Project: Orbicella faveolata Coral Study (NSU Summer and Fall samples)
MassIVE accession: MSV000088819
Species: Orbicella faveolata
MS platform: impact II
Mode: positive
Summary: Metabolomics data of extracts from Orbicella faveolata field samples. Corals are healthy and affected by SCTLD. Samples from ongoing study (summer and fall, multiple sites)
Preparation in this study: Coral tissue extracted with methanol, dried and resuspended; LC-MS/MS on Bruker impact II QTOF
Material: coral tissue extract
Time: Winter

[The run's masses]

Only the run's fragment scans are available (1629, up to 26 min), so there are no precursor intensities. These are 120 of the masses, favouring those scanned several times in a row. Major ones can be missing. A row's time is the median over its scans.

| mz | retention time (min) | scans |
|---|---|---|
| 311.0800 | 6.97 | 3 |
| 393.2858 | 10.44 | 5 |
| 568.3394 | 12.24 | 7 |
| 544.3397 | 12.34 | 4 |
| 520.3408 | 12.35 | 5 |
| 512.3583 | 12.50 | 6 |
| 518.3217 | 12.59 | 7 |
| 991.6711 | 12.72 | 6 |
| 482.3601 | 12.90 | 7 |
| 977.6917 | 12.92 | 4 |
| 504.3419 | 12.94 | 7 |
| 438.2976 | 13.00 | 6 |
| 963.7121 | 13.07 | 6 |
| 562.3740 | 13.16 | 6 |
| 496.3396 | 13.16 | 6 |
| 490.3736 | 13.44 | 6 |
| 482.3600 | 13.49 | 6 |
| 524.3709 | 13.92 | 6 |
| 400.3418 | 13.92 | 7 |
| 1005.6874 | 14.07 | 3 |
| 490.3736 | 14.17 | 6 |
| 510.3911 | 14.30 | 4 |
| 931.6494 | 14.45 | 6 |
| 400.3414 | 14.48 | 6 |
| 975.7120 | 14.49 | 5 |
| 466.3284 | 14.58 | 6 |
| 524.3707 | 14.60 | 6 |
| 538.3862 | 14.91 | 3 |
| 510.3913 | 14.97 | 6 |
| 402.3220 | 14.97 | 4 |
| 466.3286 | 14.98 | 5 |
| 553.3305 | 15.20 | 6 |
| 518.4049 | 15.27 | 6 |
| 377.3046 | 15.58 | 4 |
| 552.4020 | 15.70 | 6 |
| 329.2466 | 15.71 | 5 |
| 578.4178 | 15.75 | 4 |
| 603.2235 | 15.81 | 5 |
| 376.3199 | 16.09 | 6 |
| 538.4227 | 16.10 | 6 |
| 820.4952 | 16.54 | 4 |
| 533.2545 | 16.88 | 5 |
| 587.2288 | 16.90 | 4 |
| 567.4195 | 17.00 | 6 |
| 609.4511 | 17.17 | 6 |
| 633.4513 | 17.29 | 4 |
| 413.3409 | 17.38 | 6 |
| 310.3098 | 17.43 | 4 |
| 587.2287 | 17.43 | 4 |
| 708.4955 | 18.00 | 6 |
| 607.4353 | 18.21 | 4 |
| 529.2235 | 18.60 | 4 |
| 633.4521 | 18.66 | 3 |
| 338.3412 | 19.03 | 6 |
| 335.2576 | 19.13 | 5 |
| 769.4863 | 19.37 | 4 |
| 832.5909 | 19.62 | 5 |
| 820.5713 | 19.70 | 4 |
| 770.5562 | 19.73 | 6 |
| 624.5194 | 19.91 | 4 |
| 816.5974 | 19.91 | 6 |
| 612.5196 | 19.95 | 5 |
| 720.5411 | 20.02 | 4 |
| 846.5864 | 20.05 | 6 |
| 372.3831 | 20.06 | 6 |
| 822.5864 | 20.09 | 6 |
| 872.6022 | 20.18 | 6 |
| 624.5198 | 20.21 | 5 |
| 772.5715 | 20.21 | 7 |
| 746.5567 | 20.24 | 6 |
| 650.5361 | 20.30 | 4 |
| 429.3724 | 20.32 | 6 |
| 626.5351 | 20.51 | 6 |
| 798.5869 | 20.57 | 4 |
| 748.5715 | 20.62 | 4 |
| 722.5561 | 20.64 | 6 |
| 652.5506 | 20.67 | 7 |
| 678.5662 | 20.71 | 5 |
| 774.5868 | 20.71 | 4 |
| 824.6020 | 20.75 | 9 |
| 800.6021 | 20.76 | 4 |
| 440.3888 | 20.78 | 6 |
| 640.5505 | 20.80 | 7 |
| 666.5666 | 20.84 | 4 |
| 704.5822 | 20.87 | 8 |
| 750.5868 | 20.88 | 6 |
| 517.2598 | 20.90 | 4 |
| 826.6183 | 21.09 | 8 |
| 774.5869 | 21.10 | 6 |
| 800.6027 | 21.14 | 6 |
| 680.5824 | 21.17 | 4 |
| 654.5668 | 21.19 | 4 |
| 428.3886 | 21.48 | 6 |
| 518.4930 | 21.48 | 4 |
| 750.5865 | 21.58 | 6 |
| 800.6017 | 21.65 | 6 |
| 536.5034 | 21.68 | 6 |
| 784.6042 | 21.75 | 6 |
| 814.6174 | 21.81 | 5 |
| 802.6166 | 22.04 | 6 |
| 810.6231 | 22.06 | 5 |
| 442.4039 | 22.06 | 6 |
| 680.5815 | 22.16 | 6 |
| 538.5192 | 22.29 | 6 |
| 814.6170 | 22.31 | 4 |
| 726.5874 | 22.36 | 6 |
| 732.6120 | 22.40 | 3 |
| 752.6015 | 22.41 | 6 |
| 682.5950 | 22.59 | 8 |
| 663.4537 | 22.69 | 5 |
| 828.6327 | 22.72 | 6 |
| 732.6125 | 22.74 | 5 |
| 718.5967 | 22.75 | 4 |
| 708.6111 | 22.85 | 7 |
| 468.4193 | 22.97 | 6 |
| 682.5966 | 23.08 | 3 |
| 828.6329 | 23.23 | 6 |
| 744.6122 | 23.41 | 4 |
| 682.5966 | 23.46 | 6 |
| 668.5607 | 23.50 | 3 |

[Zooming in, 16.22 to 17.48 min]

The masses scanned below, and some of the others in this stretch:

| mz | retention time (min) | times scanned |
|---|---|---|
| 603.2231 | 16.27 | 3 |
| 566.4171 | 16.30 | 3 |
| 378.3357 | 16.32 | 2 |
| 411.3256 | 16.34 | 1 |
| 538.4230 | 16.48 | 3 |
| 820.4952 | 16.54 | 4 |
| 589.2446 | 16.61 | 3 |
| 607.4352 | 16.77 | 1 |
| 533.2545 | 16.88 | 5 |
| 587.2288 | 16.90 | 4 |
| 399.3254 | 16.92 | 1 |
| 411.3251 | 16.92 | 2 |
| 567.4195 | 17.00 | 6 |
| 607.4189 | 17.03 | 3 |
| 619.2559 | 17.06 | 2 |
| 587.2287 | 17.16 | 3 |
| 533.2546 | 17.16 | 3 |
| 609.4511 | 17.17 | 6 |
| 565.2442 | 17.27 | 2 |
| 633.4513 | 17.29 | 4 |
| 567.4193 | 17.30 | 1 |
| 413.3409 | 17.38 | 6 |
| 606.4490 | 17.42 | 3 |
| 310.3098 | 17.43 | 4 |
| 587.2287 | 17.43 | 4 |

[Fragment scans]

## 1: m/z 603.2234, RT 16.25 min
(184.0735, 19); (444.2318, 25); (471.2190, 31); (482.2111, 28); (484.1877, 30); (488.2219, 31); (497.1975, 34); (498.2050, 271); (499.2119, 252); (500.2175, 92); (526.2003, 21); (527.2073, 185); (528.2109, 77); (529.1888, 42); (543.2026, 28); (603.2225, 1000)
Tentative composition C35H31N4O6+.
Annotated peaks:
- 603.2225 precursor
- 543.2026 C33H27N4O4+ (C2H4O2 lost)
- 529.1888 C32H25N4O4+ (C3H6O2 lost)
- 527.2073 C33H27N4O3+ (C2H4O3 lost)
- 498.2050 C34H28NO3+ (CH3N3O3 lost)
- 488.2219 C33H30NO3+ (C2HN3O3 lost)
- 484.1877 C28H26N3O5+ (C7H5NO lost)
- 482.2111 C34H28NO2+ (CH3N3O4 lost)
- 444.2318 C32H30NO+ (C3HN3O5 lost)
Chance of each structure for C35H30N4O6 [M+H]+:
- 46% C=CC1=C(C)C2=NC1=CC1=C(C)C3=C(O)C(O)(C(=O)OC)C(=C4N=C(C=c5[nH]c(c(C=C)c5C)=C2)C(C)=C4C=CC(=O)O)C3=N1
- 54% none of these

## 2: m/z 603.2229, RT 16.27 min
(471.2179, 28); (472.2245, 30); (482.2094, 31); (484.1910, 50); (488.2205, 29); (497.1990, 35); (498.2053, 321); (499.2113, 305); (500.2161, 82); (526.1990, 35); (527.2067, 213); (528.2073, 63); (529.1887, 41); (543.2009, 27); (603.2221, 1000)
Tentative composition C35H31N4O6+.
Annotated peaks:
- 603.2221 precursor
- 543.2009 C33H27N4O4+ (C2H4O2 lost)
- 529.1887 C32H25N4O4+ (C3H6O2 lost)
- 527.2067 C33H27N4O3+ (C2H4O3 lost)
- 498.2053 C34H28NO3+ (CH3N3O3 lost)
- 497.1990 C32H25N4O2+ (C3H6O4 lost)
- 488.2205 C33H30NO3+ (C2HN3O3 lost)
- 484.1910 C33H26NO3+ (C2H5N3O3 lost)
Chance of each structure for C35H30N4O6 [M+H]+:
- 46% C=CC1=C(C)C2=NC1=CC1=C(C)C3=C(O)C(O)(C(=O)OC)C(=C4N=C(C=c5[nH]c(c(C=C)c5C)=C2)C(C)=C4C=CC(=O)O)C3=N1
- 54% none of these

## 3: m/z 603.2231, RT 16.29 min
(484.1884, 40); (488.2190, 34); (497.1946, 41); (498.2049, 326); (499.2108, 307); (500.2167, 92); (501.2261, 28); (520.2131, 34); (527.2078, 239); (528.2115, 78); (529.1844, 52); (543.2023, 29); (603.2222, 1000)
Tentative composition C35H31N4O6+.
Annotated peaks:
- 603.2222 precursor
- 543.2023 C33H27N4O4+ (C2H4O2 lost)
- 529.1844 C32H25N4O4+ (C3H6O2 lost)
- 527.2078 C33H27N4O3+ (C2H4O3 lost)
- 520.2131 C33H30NO5+ (C2HN3O lost)
- 488.2190 C31H28N4O2+•
Chance of each structure for C35H30N4O6 [M+H]+:
- 46% C=CC1=C(C)C2=NC1=CC1=C(C)C3=C(O)C(O)(C(=O)OC)C(=C4N=C(C=c5[nH]c(c(C=C)c5C)=C2)C(C)=C4C=CC(=O)O)C3=N1
- 54% none of these

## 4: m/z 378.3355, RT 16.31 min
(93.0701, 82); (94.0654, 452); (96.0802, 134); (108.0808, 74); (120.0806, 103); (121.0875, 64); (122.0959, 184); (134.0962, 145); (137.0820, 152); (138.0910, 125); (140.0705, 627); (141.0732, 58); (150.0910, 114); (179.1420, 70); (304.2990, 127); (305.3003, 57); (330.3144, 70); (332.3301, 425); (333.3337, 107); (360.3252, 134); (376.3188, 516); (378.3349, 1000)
Likely formula C24H43NO2 ([M+H]+, ion C24H44NO2+).
Annotated peaks:
- 378.3349 precursor
- 360.3252 C24H42NO+ (H2O lost)
- 332.3301 C23H42N+ (CH2O2 lost)
- 330.3144 C23H40N+ (CH4O2 lost)
- 304.2990 C21H38N+ (C3H6O2 lost)
- 150.0910 C9H12NO+
- 140.0705 C7H10NO2+
- 138.0910 C8H12NO+
- 134.0962 C9H12N+
- 122.0959 C8H12N+
- 120.0806 C8H10N+
- 108.0808 C7H10N+
- 96.0802 C6H10N+
- 94.0654 C6H8N+
- 93.0701 C7H9+

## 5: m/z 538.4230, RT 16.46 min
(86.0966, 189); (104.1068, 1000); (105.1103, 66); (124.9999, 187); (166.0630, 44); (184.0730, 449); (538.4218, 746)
Likely formula C28H60NO6P ([M+H]+, ion C28H61NO6P+). Class: Glycerophospholipids.
Annotated peaks:
- 538.4218 precursor
- 166.0630 C5H13NO3P+
- 124.9999 C2H6O4P+
- 104.1068 C5H14NO+
- 86.0966 C5H12N+

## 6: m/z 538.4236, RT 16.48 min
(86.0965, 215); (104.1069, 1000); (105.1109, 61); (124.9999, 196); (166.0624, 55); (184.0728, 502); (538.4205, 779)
Likely formula C28H60NO6P ([M+H]+, ion C28H61NO6P+). Class: Glycerophospholipids.
Annotated peaks:
- 538.4205 precursor
- 166.0624 C5H13NO3P+
- 124.9999 C2H6O4P+
- 104.1069 C5H14NO+
- 86.0965 C5H12N+

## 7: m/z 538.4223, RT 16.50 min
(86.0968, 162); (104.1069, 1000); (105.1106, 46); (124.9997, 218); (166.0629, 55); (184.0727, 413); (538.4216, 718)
Likely formula C28H60NO6P ([M+H]+, ion C28H61NO6P+). Class: Glycerophospholipids.
Annotated peaks:
- 538.4216 precursor
- 166.0629 C5H13NO3P+
- 124.9997 C2H6O4P+
- 104.1069 C5H14NO+
- 86.0968 C5H12N+

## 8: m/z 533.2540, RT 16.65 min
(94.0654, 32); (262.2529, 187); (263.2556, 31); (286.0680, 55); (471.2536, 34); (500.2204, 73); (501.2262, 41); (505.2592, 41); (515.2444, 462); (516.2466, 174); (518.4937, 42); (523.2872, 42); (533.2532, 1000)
Likely formula C33H32N4O3 ([M+H]+, ion C33H33N4O3+). Class: Tetrapyrroles and derivatives. This scan alone may not settle the call.
Annotated peaks:
- 533.2532 precursor
- 515.2444 C33H31N4O2+ (H2O lost)
- 505.2592 C32H33N4O2+ (CO lost)
- 501.2262 C32H29N4O2+ (CH4O lost)
- 500.2204 C32H28N4O2+•
- 471.2536 C32H31N4+ (CH2O3 lost)
- 94.0654 C6H8N+

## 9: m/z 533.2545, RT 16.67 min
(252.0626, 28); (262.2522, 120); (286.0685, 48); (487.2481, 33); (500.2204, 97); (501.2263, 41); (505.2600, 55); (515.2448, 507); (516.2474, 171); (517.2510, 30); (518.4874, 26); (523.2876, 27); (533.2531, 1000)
Likely formula C33H32N4O3 ([M+H]+, ion C33H33N4O3+). Class: Tetrapyrroles and derivatives. This scan alone may not settle the call.
Annotated peaks:
- 533.2531 precursor
- 515.2448 C33H31N4O2+ (H2O lost)
- 505.2600 C32H33N4O2+ (CO lost)
- 500.2204 C32H28N4O2+•
- 487.2481 C32H31N4O+ (CH2O2 lost)

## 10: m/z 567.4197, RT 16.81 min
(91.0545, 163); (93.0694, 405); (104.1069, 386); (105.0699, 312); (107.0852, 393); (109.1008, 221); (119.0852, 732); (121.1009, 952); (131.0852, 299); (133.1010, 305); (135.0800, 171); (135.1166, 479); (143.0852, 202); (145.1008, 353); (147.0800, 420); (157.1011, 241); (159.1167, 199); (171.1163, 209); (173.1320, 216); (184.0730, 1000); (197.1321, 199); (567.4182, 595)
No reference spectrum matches. Formula: undetermined. By mass alone: 173.1320 C13H17+, 171.1163 C13H15+, 159.1167 C12H15+, 157.1011 C12H13+, 145.1008 C11H13+, 143.0852 C11H11+, 135.1166 C10H15+, 133.1010 C10H13+, 131.0852 C10H11+, 121.1009 C9H13+, 119.0852 C9H11+, 109.1008 C8H13+, 107.0852 C8H11+, 105.0699 C8H9+, 104.1069 C5H14NO+, 93.0694 C7H9+, 91.0545 C7H7+. Possible markers: 104.1069 (choline), 91.0545 (benzyl or tropylium).

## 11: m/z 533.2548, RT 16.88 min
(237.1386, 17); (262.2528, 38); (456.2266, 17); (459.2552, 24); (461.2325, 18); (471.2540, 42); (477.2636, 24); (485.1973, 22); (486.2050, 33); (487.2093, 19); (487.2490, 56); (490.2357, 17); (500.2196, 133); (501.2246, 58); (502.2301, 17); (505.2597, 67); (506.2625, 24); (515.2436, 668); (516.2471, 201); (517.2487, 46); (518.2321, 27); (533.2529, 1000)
Tentative composition C33H33N4O3+.
Annotated peaks:
- 533.2529 precursor
- 515.2436 C33H31N4O2+ (H2O lost)
- 505.2597 C32H33N4O2+ (CO lost)
- 500.2196 C32H28N4O2+•
- 487.2490 C32H31N4O+ (CH2O2 lost)
- 471.2540 C32H31N4+ (CH2O3 lost)

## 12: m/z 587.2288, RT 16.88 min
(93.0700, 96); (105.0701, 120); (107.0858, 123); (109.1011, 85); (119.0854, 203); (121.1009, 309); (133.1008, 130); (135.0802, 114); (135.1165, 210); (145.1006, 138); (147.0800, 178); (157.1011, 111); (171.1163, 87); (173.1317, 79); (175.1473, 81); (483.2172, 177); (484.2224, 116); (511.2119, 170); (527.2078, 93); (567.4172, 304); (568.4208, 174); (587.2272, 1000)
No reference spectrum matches. Formula: undetermined. Losses from the precursor: C2H4O2 to 527.2078. By mass alone: 173.1317 C13H17+, 171.1163 C13H15+, 157.1011 C12H13+, 145.1006 C11H13+, 135.1165 C10H15+, 133.1008 C10H13+, 121.1009 C9H13+, 119.0854 C9H11+, 109.1011 C8H13+, 107.0858 C8H11+, 105.0701 C8H9+, 93.0700 C7H9+.

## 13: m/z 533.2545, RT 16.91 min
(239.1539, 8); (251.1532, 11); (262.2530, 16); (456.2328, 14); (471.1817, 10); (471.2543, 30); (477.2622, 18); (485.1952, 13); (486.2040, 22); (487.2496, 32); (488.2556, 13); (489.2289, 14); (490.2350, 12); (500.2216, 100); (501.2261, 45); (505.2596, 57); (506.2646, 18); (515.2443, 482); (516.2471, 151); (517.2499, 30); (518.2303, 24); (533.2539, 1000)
Likely formula C33H32N4O3 ([M+H]+, ion C33H33N4O3+). Class: Tetrapyrroles and derivatives.
Annotated peaks:
- 533.2539 precursor
- 515.2443 C33H31N4O2+ (H2O lost)
- 505.2596 C32H33N4O2+ (CO lost)
- 500.2216 C32H28N4O2+•
- 487.2496 C32H31N4O+ (CH2O2 lost)
- 471.2543 C32H31N4+ (CH2O3 lost)

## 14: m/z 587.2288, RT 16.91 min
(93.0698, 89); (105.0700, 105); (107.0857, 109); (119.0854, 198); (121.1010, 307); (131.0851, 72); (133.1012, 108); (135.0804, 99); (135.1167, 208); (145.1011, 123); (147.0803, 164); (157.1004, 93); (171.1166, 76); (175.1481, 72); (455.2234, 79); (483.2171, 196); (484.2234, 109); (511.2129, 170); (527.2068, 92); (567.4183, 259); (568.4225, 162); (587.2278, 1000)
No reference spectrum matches. Formula: undetermined. Losses from the precursor: C2H4O2 to 527.2068. By mass alone: 171.1166 C13H15+, 157.1004 C12H13+, 145.1011 C11H13+, 135.1167 C10H15+, 135.0804 C9H11O+, 133.1012 C10H13+, 131.0851 C10H11+, 121.1010 C9H13+, 119.0854 C9H11+, 107.0857 C8H11+, 105.0700 C8H9+, 93.0698 C7H9+.

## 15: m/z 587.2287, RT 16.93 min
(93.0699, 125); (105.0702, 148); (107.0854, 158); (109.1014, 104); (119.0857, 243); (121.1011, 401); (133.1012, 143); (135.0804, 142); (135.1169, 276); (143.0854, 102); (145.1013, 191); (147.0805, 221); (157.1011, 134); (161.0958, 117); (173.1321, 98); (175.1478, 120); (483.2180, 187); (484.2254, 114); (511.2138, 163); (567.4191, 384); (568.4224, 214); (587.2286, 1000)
Tentative composition C35H31N4O5+. This scan alone may not settle the call.
Annotated peaks:
- 587.2286 precursor
- 511.2138 C33H27N4O2+ (C2H4O3 lost)
- 175.1478 C13H19+
- 173.1321 C13H17+
- 161.0958 C11H13O+
- 157.1011 C12H13+
- 147.0805 C10H11O+
- 145.1013 C11H13+
- 143.0854 C11H11+
- 135.1169 C10H15+
- 135.0804 C9H11O+
- 133.1012 C10H13+
- 121.1011 C9H13+
- 119.0857 C9H11+
- 109.1014 C8H13+
- 107.0854 C8H11+
- 105.0702 C8H9+
- 93.0699 C7H9+
Chance of each structure for C35H30N4O5 [M+H]+:
- 27% C=CC1=C(C)c2cc3[nH]c(c(C=CC(=O)O)c3C)c3c4nc(cc5[nH]c(cc1n2)c(C)c5C=C)C(C)=C4C(=O)C3C(=O)OC
- 73% none of these

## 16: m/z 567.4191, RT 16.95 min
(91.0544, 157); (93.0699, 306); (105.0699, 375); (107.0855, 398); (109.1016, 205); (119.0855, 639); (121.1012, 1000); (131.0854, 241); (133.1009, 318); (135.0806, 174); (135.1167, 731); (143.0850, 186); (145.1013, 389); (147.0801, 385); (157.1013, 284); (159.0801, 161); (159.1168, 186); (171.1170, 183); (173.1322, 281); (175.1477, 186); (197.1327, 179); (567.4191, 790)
Tentative composition C40H55O2+. Class: Prenol lipids.
Annotated peaks:
- 567.4191 precursor
- 197.1327 C15H17+
- 175.1477 C13H19+
- 173.1322 C13H17+
- 171.1170 C13H15+
- 159.1168 C12H15+
- 159.0801 C11H11O+
- 157.1013 C12H13+
- 147.0801 C10H11O+
- 145.1013 C11H13+
- 143.0850 C11H11+
- 135.1167 C10H15+
- 135.0806 C9H11O+
- 133.1009 C10H13+
- 131.0854 C10H11+
- 121.1012 C9H13+
- 119.0855 C9H11+
- 109.1016 C8H13+
- 107.0855 C8H11+
- 105.0699 C8H9+
- 93.0699 C7H9+
- 91.0544 C7H7+
Chance of each structure for C40H54O2 [M+H]+:
- 21% Eschscholtzxanthin, CC(C=CC=CC(C)=CC=CC(C)=CC=C1C(C)=CC(O)CC1(C)C)=CC=CC(C)=CC=C1C(C)=CC(O)CC1(C)C
- 3% CC(C=CC=C(C)C=CC1C(C)=CC=CC1(C)C)=CC=CC=C(C)C=CC=C(C)C(=O)CC1=C(C)CC(O)CC1(C)C (in silico)
- 76% none of these

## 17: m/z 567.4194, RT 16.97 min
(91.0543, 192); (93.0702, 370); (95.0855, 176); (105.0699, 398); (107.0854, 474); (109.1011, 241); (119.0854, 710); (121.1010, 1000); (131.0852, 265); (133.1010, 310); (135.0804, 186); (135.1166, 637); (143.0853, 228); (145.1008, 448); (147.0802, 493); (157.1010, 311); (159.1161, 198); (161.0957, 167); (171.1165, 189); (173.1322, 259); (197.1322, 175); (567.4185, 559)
Tentative composition C40H55O2+. Class: Prenol lipids.
Annotated peaks:
- 567.4185 precursor
- 197.1322 C15H17+
- 173.1322 C13H17+
- 171.1165 C13H15+
- 161.0957 C11H13O+
- 159.1161 C12H15+
- 157.1010 C12H13+
- 147.0802 C10H11O+
- 145.1008 C11H13+
- 143.0853 C11H11+
- 135.1166 C10H15+
- 135.0804 C9H11O+
- 133.1010 C10H13+
- 131.0852 C10H11+
- 121.1010 C9H13+
- 119.0854 C9H11+
- 109.1011 C8H13+
- 107.0854 C8H11+
- 105.0699 C8H9+
- 95.0855 C7H11+
- 93.0702 C7H9+
- 91.0543 C7H7+
Chance of each structure for C40H54O2 [M+H]+:
- 21% Eschscholtzxanthin, CC(C=CC=CC(C)=CC=CC(C)=CC=C1C(C)=CC(O)CC1(C)C)=CC=CC(C)=CC=C1C(C)=CC(O)CC1(C)C
- 3% CC(C=CC=C(C)C=CC1C(C)=CC=CC1(C)C)=CC=CC=C(C)C=CC=C(C)C(=O)CC1=C(C)CC(O)CC1(C)C (in silico)
- 76% none of these

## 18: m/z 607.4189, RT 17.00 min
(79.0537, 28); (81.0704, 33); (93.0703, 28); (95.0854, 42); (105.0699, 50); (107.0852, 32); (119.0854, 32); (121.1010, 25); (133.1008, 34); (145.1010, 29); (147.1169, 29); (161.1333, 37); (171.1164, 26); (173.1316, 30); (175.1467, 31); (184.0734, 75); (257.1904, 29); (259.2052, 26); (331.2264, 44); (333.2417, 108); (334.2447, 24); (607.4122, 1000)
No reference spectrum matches. Formula candidates: C35H59O8+, score 0.73. If right, neutral C35H58O8, [M+H]+. Assuming C35H59O8+: assigned ions: 333.2417 C21H33O3+, 331.2264 C21H31O3+, 259.2052 C18H27O+, 257.1904 C18H25O+, 173.1316 C13H17+, 171.1164 C13H15+, 161.1333 C12H17+, 147.1169 C11H15+, 145.1010 C11H13+, 133.1008 C10H13+, 121.1010 C9H13+, 119.0854 C9H11+, 107.0852 C8H11+, 105.0699 C8H9+, 95.0854 C7H11+, 93.0703 C7H9+, 81.0704 C6H9+, 79.0537 C6H7+.

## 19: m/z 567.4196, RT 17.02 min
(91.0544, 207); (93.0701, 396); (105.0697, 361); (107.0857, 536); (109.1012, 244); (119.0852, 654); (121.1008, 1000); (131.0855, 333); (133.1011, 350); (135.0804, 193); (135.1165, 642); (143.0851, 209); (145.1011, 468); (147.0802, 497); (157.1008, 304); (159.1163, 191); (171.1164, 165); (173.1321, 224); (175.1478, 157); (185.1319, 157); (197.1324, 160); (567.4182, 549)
Tentative composition C40H55O2+. Class: Prenol lipids.
Annotated peaks:
- 567.4182 precursor
- 197.1324 C15H17+
- 185.1319 C14H17+
- 175.1478 C13H19+
- 173.1321 C13H17+
- 171.1164 C13H15+
- 159.1163 C12H15+
- 157.1008 C12H13+
- 147.0802 C10H11O+
- 145.1011 C11H13+
- 143.0851 C11H11+
- 135.1165 C10H15+
- 135.0804 C9H11O+
- 133.1011 C10H13+
- 131.0855 C10H11+
- 121.1008 C9H13+
- 119.0852 C9H11+
- 109.1012 C8H13+
- 107.0857 C8H11+
- 105.0697 C8H9+
- 93.0701 C7H9+
- 91.0544 C7H7+
Chance of each structure for C40H54O2 [M+H]+:
- 21% Eschscholtzxanthin, CC(C=CC=CC(C)=CC=CC(C)=CC=C1C(C)=CC(O)CC1(C)C)=CC=CC(C)=CC=C1C(C)=CC(O)CC1(C)C
- 3% CC(C=CC=C(C)C=CC1C(C)=CC=CC1(C)C)=CC=CC=C(C)C=CC=C(C)C(=O)CC1=C(C)CC(O)CC1(C)C (in silico)
- 76% none of these

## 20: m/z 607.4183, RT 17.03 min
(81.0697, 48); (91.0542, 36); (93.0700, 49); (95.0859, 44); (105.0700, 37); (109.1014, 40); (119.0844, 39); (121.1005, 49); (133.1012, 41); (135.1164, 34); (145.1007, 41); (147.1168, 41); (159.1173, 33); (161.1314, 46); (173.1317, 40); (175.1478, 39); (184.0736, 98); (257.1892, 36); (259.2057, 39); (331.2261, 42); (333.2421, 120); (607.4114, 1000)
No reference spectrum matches. Formula candidates: C35H59O8+, score 0.66. If right, neutral C35H58O8, [M+H]+. Assuming C35H59O8+: peaks explained: 333.2421 C21H33O3+, 331.2261 C21H31O3+, 259.2057 C18H27O+, 257.1892 C18H25O+, 175.1478 C13H19+, 173.1317 C13H17+, 159.1173 C12H15+, 147.1168 C11H15+, 145.1007 C11H13+, 135.1164 C10H15+, 133.1012 C10H13+, 121.1005 C9H13+, 109.1014 C8H13+, 105.0700 C8H9+, 95.0859 C7H11+, 93.0700 C7H9+, 91.0542 C7H7+, 81.0697 C6H9+.

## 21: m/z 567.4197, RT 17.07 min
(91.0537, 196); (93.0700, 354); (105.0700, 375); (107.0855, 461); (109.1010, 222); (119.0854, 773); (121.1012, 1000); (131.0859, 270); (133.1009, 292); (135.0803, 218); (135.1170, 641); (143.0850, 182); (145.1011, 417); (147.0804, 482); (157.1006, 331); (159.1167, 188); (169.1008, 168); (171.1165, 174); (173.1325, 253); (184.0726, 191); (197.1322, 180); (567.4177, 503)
Tentative composition C40H55O2+. Class: Prenol lipids.
Annotated peaks:
- 567.4177 precursor
- 197.1322 C15H17+
- 173.1325 C13H17+
- 171.1165 C13H15+
- 169.1008 C13H13+
- 159.1167 C12H15+
- 157.1006 C12H13+
- 147.0804 C10H11O+
- 145.1011 C11H13+
- 143.0850 C11H11+
- 135.1170 C10H15+
- 135.0803 C9H11O+
- 133.1009 C10H13+
- 131.0859 C10H11+
- 121.1012 C9H13+
- 119.0854 C9H11+
- 109.1010 C8H13+
- 107.0855 C8H11+
- 105.0700 C8H9+
- 93.0700 C7H9+
- 91.0537 C7H7+
Chance of each structure for C40H54O2 [M+H]+:
- 21% Eschscholtzxanthin, CC(C=CC=CC(C)=CC=CC(C)=CC=C1C(C)=CC(O)CC1(C)C)=CC=CC(C)=CC=C1C(C)=CC(O)CC1(C)C
- 3% CC(C=CC=C(C)C=CC1C(C)=CC=CC1(C)C)=CC=CC=C(C)C=CC=C(C)C(=O)CC1=C(C)CC(O)CC1(C)C (in silico)
- 76% none of these

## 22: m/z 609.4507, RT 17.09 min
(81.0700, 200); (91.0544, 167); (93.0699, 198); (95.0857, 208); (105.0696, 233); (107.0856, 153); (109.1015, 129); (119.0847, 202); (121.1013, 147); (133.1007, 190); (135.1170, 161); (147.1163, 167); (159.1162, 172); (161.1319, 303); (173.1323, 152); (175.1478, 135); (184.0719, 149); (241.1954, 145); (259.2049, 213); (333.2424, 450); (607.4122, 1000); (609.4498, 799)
Composition C39H61O5+; not identified further.
Annotated peaks:
- 609.4498 precursor
- 333.2424 C21H33O3+
- 259.2049 C18H27O+
- 241.1954 C18H25+
- 175.1478 C13H19+
- 173.1323 C13H17+
- 161.1319 C12H17+
- 159.1162 C12H15+
- 147.1163 C11H15+
- 135.1170 C10H15+
- 133.1007 C10H13+
- 121.1013 C9H13+
- 119.0847 C9H11+
- 109.1015 C8H13+
- 107.0856 C8H11+
- 105.0696 C8H9+
- 95.0857 C7H11+
- 93.0699 C7H9+
- 91.0544 C7H7+
- 81.0700 C6H9+

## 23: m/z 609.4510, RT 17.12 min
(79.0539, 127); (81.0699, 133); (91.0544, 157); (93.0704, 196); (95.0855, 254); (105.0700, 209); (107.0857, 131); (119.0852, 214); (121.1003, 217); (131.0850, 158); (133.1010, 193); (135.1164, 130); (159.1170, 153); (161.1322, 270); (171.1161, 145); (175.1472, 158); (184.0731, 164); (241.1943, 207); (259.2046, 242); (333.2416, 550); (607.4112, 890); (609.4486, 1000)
Composition C39H61O5+; not identified further.
Annotated peaks:
- 609.4486 precursor
- 333.2416 C21H33O3+
- 259.2046 C18H27O+
- 241.1943 C18H25+
- 175.1472 C13H19+
- 171.1161 C13H15+
- 161.1322 C12H17+
- 159.1170 C12H15+
- 135.1164 C10H15+
- 133.1010 C10H13+
- 131.0850 C10H11+
- 121.1003 C9H13+
- 119.0852 C9H11+
- 107.0857 C8H11+
- 105.0700 C8H9+
- 95.0855 C7H11+
- 93.0704 C7H9+
- 91.0544 C7H7+
- 81.0699 C6H9+
- 79.0539 C6H7+

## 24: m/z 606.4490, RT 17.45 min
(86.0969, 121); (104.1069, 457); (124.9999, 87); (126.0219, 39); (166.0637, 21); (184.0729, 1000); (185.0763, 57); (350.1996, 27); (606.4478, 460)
LPC 24:1, C32H64NO7P, [M+H]+; lysophosphatidylcholine by its class-specific fragments. Double-bond position and branching are not determined.
Annotated peaks:
- 606.4478 precursor
- 124.9999 C2H6O4P+
- 104.1069 C5H14NO+
- 86.0969 C5H12N+

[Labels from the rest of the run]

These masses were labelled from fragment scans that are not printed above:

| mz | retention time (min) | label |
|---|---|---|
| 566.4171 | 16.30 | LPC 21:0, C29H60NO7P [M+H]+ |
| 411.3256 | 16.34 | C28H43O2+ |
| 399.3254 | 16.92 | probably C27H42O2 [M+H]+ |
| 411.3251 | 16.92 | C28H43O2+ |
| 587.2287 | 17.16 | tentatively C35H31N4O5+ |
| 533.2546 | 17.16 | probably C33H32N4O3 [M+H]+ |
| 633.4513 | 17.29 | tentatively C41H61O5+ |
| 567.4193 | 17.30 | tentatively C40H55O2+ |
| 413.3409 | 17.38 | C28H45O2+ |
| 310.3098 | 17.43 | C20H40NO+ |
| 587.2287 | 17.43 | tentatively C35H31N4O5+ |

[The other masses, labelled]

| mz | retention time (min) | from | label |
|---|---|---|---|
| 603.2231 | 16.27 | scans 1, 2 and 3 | tentatively C35H31N4O6+ |
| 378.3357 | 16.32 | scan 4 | probably C24H43NO2 [M+H]+ |
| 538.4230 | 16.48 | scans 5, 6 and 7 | probably C28H60NO6P [M+H]+ |
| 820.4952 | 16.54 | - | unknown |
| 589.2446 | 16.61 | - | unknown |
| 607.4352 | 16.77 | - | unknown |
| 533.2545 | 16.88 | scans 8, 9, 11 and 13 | probably C33H32N4O3 [M+H]+ |
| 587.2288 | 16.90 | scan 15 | tentatively C35H31N4O5+ |
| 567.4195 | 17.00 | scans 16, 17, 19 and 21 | tentatively C40H55O2+ |
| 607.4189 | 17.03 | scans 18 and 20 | unknown |
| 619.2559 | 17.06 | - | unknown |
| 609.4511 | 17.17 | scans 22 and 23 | C39H61O5+ |
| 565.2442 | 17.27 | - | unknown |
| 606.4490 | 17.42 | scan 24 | LPC 24:1, C32H64NO7P [M+H]+ |